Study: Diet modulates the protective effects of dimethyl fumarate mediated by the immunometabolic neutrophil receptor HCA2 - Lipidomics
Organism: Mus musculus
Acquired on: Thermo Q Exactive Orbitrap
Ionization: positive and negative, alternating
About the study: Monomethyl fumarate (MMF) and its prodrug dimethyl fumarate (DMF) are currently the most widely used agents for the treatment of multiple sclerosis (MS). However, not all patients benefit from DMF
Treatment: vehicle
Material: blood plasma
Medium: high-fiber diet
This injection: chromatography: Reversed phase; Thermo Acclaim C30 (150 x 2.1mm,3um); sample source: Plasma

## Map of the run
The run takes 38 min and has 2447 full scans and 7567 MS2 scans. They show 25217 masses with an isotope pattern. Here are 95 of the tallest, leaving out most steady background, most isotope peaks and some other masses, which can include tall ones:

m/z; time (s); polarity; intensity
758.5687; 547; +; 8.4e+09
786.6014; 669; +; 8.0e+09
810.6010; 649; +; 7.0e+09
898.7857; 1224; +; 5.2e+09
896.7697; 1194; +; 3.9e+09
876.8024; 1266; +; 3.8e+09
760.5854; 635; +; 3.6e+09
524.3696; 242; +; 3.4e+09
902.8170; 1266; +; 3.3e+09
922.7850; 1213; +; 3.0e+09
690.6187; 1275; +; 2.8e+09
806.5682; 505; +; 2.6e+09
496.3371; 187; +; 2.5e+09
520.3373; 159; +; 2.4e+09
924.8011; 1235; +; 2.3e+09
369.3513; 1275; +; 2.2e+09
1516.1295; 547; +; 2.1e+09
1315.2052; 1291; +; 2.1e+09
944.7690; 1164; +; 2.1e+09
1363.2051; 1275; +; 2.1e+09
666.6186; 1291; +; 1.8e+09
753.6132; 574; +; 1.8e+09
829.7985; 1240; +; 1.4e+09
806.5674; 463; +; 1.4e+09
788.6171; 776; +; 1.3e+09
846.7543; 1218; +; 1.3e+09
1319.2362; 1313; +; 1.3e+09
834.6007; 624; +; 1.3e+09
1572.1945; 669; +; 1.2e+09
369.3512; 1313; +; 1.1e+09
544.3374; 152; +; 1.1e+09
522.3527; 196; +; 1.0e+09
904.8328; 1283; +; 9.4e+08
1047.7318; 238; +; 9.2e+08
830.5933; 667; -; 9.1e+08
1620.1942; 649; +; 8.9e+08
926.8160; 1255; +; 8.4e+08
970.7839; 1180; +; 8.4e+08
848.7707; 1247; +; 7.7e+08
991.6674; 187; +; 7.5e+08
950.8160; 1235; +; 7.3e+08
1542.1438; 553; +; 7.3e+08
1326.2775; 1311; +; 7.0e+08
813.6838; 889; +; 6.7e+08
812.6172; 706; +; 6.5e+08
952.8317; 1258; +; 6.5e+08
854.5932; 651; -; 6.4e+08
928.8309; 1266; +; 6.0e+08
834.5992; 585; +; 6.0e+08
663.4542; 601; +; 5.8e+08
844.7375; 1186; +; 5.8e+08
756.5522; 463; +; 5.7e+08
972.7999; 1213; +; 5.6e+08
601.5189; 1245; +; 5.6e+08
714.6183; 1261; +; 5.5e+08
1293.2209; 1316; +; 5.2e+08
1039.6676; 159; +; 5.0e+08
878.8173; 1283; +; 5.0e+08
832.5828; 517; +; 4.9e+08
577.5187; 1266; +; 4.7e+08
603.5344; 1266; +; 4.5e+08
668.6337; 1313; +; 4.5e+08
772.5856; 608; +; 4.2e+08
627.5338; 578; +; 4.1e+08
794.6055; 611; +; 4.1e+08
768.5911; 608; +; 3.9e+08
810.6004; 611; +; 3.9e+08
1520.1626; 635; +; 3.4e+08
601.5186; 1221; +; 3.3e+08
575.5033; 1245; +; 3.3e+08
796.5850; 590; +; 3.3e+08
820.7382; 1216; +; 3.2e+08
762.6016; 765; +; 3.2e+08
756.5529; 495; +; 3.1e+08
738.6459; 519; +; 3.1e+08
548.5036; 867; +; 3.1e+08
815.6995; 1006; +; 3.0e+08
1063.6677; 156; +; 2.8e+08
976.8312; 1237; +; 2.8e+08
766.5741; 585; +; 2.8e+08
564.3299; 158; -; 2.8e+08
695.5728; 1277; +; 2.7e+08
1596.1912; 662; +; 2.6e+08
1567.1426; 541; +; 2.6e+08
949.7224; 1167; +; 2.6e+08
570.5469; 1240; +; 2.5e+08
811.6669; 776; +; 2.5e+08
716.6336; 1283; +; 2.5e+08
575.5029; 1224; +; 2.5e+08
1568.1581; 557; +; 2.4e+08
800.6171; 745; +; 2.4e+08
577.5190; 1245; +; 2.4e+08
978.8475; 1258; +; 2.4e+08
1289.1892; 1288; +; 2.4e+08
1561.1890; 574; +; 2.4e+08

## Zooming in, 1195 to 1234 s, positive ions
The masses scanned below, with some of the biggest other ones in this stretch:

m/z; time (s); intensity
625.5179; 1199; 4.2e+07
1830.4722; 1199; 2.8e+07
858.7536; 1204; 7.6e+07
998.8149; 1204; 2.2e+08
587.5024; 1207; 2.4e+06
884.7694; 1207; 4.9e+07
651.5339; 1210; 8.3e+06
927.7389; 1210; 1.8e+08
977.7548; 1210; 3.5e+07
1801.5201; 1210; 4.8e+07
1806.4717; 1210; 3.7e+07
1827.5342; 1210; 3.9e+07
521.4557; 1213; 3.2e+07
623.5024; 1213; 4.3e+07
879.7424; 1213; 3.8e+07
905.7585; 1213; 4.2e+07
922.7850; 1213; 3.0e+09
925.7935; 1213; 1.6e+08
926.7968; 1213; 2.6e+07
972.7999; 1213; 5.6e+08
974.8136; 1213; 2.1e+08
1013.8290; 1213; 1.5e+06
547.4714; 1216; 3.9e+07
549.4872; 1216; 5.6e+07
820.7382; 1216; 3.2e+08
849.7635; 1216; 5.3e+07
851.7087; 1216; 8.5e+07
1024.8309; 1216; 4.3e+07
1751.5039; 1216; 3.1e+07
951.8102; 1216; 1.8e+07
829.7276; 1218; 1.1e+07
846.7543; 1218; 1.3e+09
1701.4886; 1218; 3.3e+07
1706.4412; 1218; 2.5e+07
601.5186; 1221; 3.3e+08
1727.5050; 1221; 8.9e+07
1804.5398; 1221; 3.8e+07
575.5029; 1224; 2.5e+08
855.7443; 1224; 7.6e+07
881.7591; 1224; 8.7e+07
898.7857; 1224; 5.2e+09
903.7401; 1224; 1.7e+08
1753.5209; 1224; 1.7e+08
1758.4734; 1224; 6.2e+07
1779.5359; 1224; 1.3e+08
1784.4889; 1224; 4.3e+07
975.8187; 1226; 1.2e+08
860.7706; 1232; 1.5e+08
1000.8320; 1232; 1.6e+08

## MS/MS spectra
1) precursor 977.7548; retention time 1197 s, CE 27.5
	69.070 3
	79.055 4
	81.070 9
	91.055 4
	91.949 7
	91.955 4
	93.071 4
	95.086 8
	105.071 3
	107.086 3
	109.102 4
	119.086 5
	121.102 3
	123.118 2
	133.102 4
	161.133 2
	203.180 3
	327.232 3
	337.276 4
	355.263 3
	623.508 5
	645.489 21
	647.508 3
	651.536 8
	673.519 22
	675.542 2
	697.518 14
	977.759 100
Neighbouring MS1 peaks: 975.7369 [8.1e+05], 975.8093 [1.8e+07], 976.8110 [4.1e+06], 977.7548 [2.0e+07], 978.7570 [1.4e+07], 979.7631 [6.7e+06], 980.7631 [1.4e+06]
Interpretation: Ion formula probably C63H102NaO6+.

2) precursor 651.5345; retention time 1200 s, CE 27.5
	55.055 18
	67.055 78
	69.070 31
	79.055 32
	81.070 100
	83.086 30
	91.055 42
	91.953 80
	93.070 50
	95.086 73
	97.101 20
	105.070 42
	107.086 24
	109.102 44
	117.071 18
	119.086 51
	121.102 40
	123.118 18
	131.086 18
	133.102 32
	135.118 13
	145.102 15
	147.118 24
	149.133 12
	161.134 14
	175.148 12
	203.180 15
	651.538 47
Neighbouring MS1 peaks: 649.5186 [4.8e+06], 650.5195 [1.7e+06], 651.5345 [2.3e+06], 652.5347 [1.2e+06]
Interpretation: Appears at about the same time as scan 1, which has this ion among its fragments, so it may be a piece broken off in the ion source. Going by this scan only: Ion formula probably C43H71O4+.

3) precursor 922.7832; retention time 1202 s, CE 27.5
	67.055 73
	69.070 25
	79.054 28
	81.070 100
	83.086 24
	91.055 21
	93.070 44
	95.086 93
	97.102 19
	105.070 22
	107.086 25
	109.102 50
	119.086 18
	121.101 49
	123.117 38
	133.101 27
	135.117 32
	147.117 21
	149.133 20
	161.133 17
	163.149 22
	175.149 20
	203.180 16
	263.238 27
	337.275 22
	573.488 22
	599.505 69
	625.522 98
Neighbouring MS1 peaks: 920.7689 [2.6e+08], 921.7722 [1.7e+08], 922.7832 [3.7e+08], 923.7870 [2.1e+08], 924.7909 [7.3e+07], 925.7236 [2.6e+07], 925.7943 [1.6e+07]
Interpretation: Lipid: TG 56:7 (C59H100O6, [M+NH4]+). Sum composition; the individual chains are not resolved.

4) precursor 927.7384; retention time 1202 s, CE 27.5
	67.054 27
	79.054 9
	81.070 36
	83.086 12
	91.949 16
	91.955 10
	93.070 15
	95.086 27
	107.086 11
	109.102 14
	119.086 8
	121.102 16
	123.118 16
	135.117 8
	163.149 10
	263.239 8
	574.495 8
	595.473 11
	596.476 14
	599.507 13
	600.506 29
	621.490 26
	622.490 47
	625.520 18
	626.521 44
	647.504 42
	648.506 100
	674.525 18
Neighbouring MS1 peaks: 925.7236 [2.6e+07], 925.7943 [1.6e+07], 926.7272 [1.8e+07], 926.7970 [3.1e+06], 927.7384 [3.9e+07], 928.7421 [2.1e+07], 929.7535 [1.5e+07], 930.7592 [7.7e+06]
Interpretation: Appears at about the same time as scan 3, and the two masses fit one molecule, C59H100O6, as [M+NH4]+ there and [M+Na]+ here. The ion is then C59H100NaO6+.

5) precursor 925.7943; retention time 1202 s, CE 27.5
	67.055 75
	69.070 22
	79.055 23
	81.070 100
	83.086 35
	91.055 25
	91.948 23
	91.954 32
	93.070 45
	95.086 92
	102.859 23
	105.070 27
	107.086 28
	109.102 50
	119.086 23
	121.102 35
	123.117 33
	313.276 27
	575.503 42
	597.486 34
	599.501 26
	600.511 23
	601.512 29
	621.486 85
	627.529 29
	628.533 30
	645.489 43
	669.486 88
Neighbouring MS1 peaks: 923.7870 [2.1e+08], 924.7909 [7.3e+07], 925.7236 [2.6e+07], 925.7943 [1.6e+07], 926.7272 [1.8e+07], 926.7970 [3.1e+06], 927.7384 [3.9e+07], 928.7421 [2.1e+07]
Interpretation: The ion is C58H105N2O6+. Another ion of the same compound would help confirm this. Confidence 0.98.

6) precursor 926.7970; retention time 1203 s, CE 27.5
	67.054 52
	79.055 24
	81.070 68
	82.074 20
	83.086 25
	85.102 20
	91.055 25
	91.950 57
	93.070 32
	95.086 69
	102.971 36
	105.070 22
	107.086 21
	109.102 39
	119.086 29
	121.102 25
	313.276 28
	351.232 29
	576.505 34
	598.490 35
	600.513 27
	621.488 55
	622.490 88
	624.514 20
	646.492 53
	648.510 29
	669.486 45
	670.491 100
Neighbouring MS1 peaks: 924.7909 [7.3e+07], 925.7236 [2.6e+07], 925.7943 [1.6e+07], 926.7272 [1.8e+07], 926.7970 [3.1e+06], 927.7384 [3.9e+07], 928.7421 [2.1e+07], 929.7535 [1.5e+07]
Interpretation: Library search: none. Formula: undetermined. Fragments with one fitting formula: 109.102 C8H13+, 95.086 C7H11+, 93.070 C7H9+, 81.070 C6H9+, 67.054 C5H7+. The spectrum may be mixed.

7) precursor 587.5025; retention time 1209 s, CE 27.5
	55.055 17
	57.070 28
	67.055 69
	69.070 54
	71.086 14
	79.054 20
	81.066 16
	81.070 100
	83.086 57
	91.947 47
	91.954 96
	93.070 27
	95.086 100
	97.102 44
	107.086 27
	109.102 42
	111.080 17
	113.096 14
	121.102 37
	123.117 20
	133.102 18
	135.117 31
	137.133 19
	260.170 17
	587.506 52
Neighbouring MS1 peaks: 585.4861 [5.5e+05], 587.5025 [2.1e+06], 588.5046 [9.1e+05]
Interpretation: Ion formula probably C38H67O4+.

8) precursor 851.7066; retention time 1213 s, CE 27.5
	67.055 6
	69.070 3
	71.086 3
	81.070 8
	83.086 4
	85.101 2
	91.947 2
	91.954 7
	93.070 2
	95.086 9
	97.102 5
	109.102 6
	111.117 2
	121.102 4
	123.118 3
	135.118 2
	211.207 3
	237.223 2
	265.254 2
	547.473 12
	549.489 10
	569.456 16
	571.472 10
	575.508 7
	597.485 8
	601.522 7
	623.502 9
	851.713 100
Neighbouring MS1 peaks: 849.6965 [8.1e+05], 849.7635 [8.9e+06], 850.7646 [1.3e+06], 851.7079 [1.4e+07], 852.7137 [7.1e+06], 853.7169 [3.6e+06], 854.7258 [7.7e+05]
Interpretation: Likely formula C53H96O6 ([M+Na]+, ion C53H96NaO6+). Confidence 0.95. Class: Glycerolipids.

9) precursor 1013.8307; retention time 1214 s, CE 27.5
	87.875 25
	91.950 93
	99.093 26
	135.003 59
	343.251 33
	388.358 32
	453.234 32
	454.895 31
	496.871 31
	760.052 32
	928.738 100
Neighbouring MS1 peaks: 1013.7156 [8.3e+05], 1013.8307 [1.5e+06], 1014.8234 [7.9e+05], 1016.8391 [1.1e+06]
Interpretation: Ion formula probably C65H109N2O6+. Another ion of the same compound would help confirm this. Confidence 0.81.

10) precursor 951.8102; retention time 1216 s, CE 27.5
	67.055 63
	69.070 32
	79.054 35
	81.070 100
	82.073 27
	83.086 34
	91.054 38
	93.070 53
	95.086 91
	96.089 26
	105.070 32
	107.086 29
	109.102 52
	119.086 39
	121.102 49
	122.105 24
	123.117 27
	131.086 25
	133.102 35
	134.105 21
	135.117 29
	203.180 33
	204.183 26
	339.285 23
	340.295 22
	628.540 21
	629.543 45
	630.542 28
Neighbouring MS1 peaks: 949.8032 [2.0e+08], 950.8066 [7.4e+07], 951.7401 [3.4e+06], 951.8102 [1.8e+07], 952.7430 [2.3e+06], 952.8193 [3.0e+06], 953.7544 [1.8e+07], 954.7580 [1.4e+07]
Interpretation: The ion is C60H107N2O6+. Another ion of the same compound would help confirm this. Confidence 0.96.

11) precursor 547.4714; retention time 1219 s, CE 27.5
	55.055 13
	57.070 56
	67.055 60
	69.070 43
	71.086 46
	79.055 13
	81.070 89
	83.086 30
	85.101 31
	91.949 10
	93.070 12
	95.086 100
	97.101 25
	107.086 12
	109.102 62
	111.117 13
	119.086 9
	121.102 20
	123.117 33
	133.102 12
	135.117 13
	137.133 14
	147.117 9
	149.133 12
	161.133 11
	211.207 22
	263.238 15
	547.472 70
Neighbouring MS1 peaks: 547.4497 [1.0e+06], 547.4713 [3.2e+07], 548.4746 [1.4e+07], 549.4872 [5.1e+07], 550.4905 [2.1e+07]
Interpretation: Elutes with scan 8, which has this ion among its fragments, so it may be a piece broken off in the ion source. Without that clue: The ion is C35H63O4+. Confidence 0.99. Class: Glycerolipids.

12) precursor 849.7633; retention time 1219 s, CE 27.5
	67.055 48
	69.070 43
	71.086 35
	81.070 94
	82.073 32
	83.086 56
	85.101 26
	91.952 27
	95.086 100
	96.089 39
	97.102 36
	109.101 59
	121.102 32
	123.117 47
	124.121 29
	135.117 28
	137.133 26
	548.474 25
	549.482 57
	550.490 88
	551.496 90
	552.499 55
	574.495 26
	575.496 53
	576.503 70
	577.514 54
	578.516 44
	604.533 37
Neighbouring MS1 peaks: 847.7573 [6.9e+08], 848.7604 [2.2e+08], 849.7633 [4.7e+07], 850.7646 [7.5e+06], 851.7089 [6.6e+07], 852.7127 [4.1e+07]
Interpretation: The ion is C52H101N2O6+. Another ion of the same compound would help confirm this. Confidence 0.96.

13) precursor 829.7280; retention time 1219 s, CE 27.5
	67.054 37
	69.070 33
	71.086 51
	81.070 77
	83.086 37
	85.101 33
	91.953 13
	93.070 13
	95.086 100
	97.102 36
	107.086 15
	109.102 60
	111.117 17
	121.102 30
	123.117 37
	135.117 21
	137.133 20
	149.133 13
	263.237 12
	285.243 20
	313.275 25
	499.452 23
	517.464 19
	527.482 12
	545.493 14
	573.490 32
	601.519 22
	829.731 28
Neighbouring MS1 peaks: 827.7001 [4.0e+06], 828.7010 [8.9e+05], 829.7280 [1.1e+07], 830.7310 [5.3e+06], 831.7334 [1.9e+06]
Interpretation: Ion formula probably C53H97O6+.

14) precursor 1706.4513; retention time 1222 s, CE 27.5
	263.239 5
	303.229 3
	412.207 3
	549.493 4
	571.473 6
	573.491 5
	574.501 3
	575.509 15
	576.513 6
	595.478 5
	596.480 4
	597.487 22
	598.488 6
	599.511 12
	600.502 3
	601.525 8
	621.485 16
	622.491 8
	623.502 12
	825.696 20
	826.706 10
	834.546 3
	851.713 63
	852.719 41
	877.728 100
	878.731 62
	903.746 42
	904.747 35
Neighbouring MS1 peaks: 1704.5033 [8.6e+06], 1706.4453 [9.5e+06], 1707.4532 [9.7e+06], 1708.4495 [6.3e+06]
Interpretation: Ion formula probably C110H193O12+. Another ion of the same compound would help confirm this. Much of the strong signal is not assigned to this ion.

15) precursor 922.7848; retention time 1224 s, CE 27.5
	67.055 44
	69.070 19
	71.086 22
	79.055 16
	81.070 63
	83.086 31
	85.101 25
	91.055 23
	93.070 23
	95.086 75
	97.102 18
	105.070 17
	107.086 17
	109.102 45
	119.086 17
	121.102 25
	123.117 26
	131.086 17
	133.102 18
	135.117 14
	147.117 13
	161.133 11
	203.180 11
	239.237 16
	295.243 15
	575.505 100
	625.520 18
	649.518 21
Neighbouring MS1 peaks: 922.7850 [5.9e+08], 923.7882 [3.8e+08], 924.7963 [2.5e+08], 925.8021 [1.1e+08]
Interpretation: Level 3: TG 56:7 | C59H100O6 | [M+NH4]+.

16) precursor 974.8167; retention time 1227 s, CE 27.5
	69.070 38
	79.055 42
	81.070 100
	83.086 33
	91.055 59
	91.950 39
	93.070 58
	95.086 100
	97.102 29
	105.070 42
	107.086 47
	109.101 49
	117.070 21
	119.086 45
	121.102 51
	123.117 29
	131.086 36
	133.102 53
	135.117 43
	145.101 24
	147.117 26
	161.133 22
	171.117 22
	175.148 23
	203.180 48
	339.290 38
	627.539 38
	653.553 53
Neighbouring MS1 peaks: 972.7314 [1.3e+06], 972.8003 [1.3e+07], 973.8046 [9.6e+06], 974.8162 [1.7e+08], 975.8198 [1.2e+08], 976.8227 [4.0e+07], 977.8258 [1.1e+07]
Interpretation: [M+NH4]+ of TG 60:9, C63H104O6 (rule-based lipid annotation).

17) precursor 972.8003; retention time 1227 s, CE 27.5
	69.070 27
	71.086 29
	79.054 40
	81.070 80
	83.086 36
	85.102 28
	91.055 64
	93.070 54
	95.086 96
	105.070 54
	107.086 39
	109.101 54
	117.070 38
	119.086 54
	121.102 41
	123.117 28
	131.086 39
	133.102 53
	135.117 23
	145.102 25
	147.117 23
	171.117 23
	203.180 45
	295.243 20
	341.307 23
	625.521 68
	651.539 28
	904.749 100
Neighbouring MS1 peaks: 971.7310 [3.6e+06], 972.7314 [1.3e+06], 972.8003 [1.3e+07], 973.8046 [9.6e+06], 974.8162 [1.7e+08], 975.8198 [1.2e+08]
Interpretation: The ion is C63H106NO6+. Confidence 1.00. Class: Glycerolipids.

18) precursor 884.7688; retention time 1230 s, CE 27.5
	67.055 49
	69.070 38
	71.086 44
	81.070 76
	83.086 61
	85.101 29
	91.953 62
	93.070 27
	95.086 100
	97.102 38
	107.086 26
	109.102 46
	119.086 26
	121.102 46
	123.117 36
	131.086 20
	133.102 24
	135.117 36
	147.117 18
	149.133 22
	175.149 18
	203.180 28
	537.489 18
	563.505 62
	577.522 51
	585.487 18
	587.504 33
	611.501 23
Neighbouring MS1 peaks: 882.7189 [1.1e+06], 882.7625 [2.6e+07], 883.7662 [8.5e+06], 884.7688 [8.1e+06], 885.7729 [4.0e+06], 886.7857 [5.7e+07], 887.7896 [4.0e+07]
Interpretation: Level 3: TG 53:5 | C56H98O6 | [M+NH4]+.

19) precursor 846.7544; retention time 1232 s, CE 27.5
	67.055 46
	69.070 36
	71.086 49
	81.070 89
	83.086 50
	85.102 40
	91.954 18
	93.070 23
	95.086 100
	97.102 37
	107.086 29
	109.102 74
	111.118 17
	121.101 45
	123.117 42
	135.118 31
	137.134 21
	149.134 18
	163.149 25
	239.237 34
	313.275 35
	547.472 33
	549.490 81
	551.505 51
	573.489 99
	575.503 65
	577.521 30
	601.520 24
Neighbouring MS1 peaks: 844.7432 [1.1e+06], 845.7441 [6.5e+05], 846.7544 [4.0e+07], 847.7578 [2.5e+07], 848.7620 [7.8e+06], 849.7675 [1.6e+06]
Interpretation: This mass peaks at the same time as that of scan 13, and the two masses fit one molecule, C53H96O6, as [M+H]+ there and [M+NH4]+ here. Level 3: TG 50:3 | C53H96O6 | [M+NH4]+.

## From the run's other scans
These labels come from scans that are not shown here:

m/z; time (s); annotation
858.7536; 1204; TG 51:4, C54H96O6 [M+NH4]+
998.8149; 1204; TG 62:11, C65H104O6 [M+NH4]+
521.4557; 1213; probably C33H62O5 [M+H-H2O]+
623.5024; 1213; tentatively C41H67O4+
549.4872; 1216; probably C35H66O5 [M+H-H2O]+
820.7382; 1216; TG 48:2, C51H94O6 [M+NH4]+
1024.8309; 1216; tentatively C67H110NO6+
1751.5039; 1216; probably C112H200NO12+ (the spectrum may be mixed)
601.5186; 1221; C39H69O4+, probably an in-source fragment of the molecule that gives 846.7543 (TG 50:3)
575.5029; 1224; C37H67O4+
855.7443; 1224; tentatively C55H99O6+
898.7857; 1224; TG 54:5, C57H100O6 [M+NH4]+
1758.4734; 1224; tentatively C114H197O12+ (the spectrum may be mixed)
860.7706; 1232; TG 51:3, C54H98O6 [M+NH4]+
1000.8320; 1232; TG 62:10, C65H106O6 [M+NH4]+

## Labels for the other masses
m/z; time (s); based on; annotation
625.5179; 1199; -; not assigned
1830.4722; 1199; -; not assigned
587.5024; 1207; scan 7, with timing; C38H67O4+, probably an in-source fragment of the molecule that gives 884.7694 (TG 53:5)
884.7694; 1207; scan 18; TG 53:5, C56H98O6 [M+NH4]+
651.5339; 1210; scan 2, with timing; C43H71O4+, probably an in-source fragment of the molecule that gives 977.7548 (tentatively C63H102NaO6+)
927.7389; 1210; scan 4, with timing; probably [M+Na]+ of the molecule that gives 922.7850 (TG 56:7)
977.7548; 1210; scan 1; tentatively C63H102NaO6+
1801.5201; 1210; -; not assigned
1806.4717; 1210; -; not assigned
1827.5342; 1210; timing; probably [2M+NH4]+ of the molecule that gives 922.7850 (TG 56:7)
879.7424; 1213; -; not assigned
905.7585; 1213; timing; probably [M+H]+ of the molecule that gives 922.7850 (TG 56:7)
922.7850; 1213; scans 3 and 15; TG 56:7, C59H100O6 [M+NH4]+
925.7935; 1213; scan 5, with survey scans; probably an isotope peak of 922.7850, and not the ion that its scan alone suggests
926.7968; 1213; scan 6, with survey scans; probably an isotope peak of 922.7850
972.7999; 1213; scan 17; C63H106NO6+
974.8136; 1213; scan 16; TG 60:9, C63H104O6 [M+NH4]+
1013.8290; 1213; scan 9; tentatively C65H109N2O6+
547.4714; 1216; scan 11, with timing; C35H63O4+, probably an in-source fragment of the molecule that gives 846.7543 (TG 50:3)
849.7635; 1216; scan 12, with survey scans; probably an isotope peak of 846.7543, and not the ion that its scan alone suggests
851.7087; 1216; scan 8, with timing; probably [M+Na]+ of the molecule that gives 846.7543 (TG 50:3)
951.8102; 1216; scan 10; probably C60H107N2O6+
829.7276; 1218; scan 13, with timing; probably [M+H]+ of the molecule that gives 846.7543 (TG 50:3)
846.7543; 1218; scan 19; TG 50:3, C53H96O6 [M+NH4]+
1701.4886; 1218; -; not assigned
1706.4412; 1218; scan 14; tentatively C110H193O12+ (the spectrum may be mixed)
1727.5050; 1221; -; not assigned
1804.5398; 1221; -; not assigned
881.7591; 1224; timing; probably [M+H]+ of the molecule that gives 898.7857 (TG 54:5)
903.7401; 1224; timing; probably [M+Na]+ of the molecule that gives 898.7857 (TG 54:5)
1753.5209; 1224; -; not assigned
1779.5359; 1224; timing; probably [2M+NH4]+ of the molecule that gives 898.7857 (TG 54:5)
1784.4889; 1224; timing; probably [2M+Na]+ of the molecule that gives 898.7857 (TG 54:5)
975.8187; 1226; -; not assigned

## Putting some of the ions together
- At 1207 s, 2 masses probably come from one molecule, TG 53:5 (C56H98O6): 884.7694 [M+NH4]+ and 587.5024 fragment.
- At 1213 s, 4 masses probably come from one molecule, TG 56:7 (C59H100O6): 922.7850 [M+NH4]+, 905.7585 [M+H]+, 927.7389 [M+Na]+ and 1827.5342 [2M+NH4]+.
- At 1218 s, 5 masses probably come from one molecule, TG 50:3 (C53H96O6): 846.7543 [M+NH4]+, 829.7276 [M+H]+, 851.7087 [M+Na]+, 547.4714 fragment and 601.5186 fragment.
- At 1224 s, 5 masses probably come from one molecule, TG 54:5 (C57H100O6): 898.7857 [M+NH4]+, 881.7591 [M+H]+, 903.7401 [M+Na]+, 1784.4889 [2M+Na]+ and 1779.5359 [2M+NH4]+.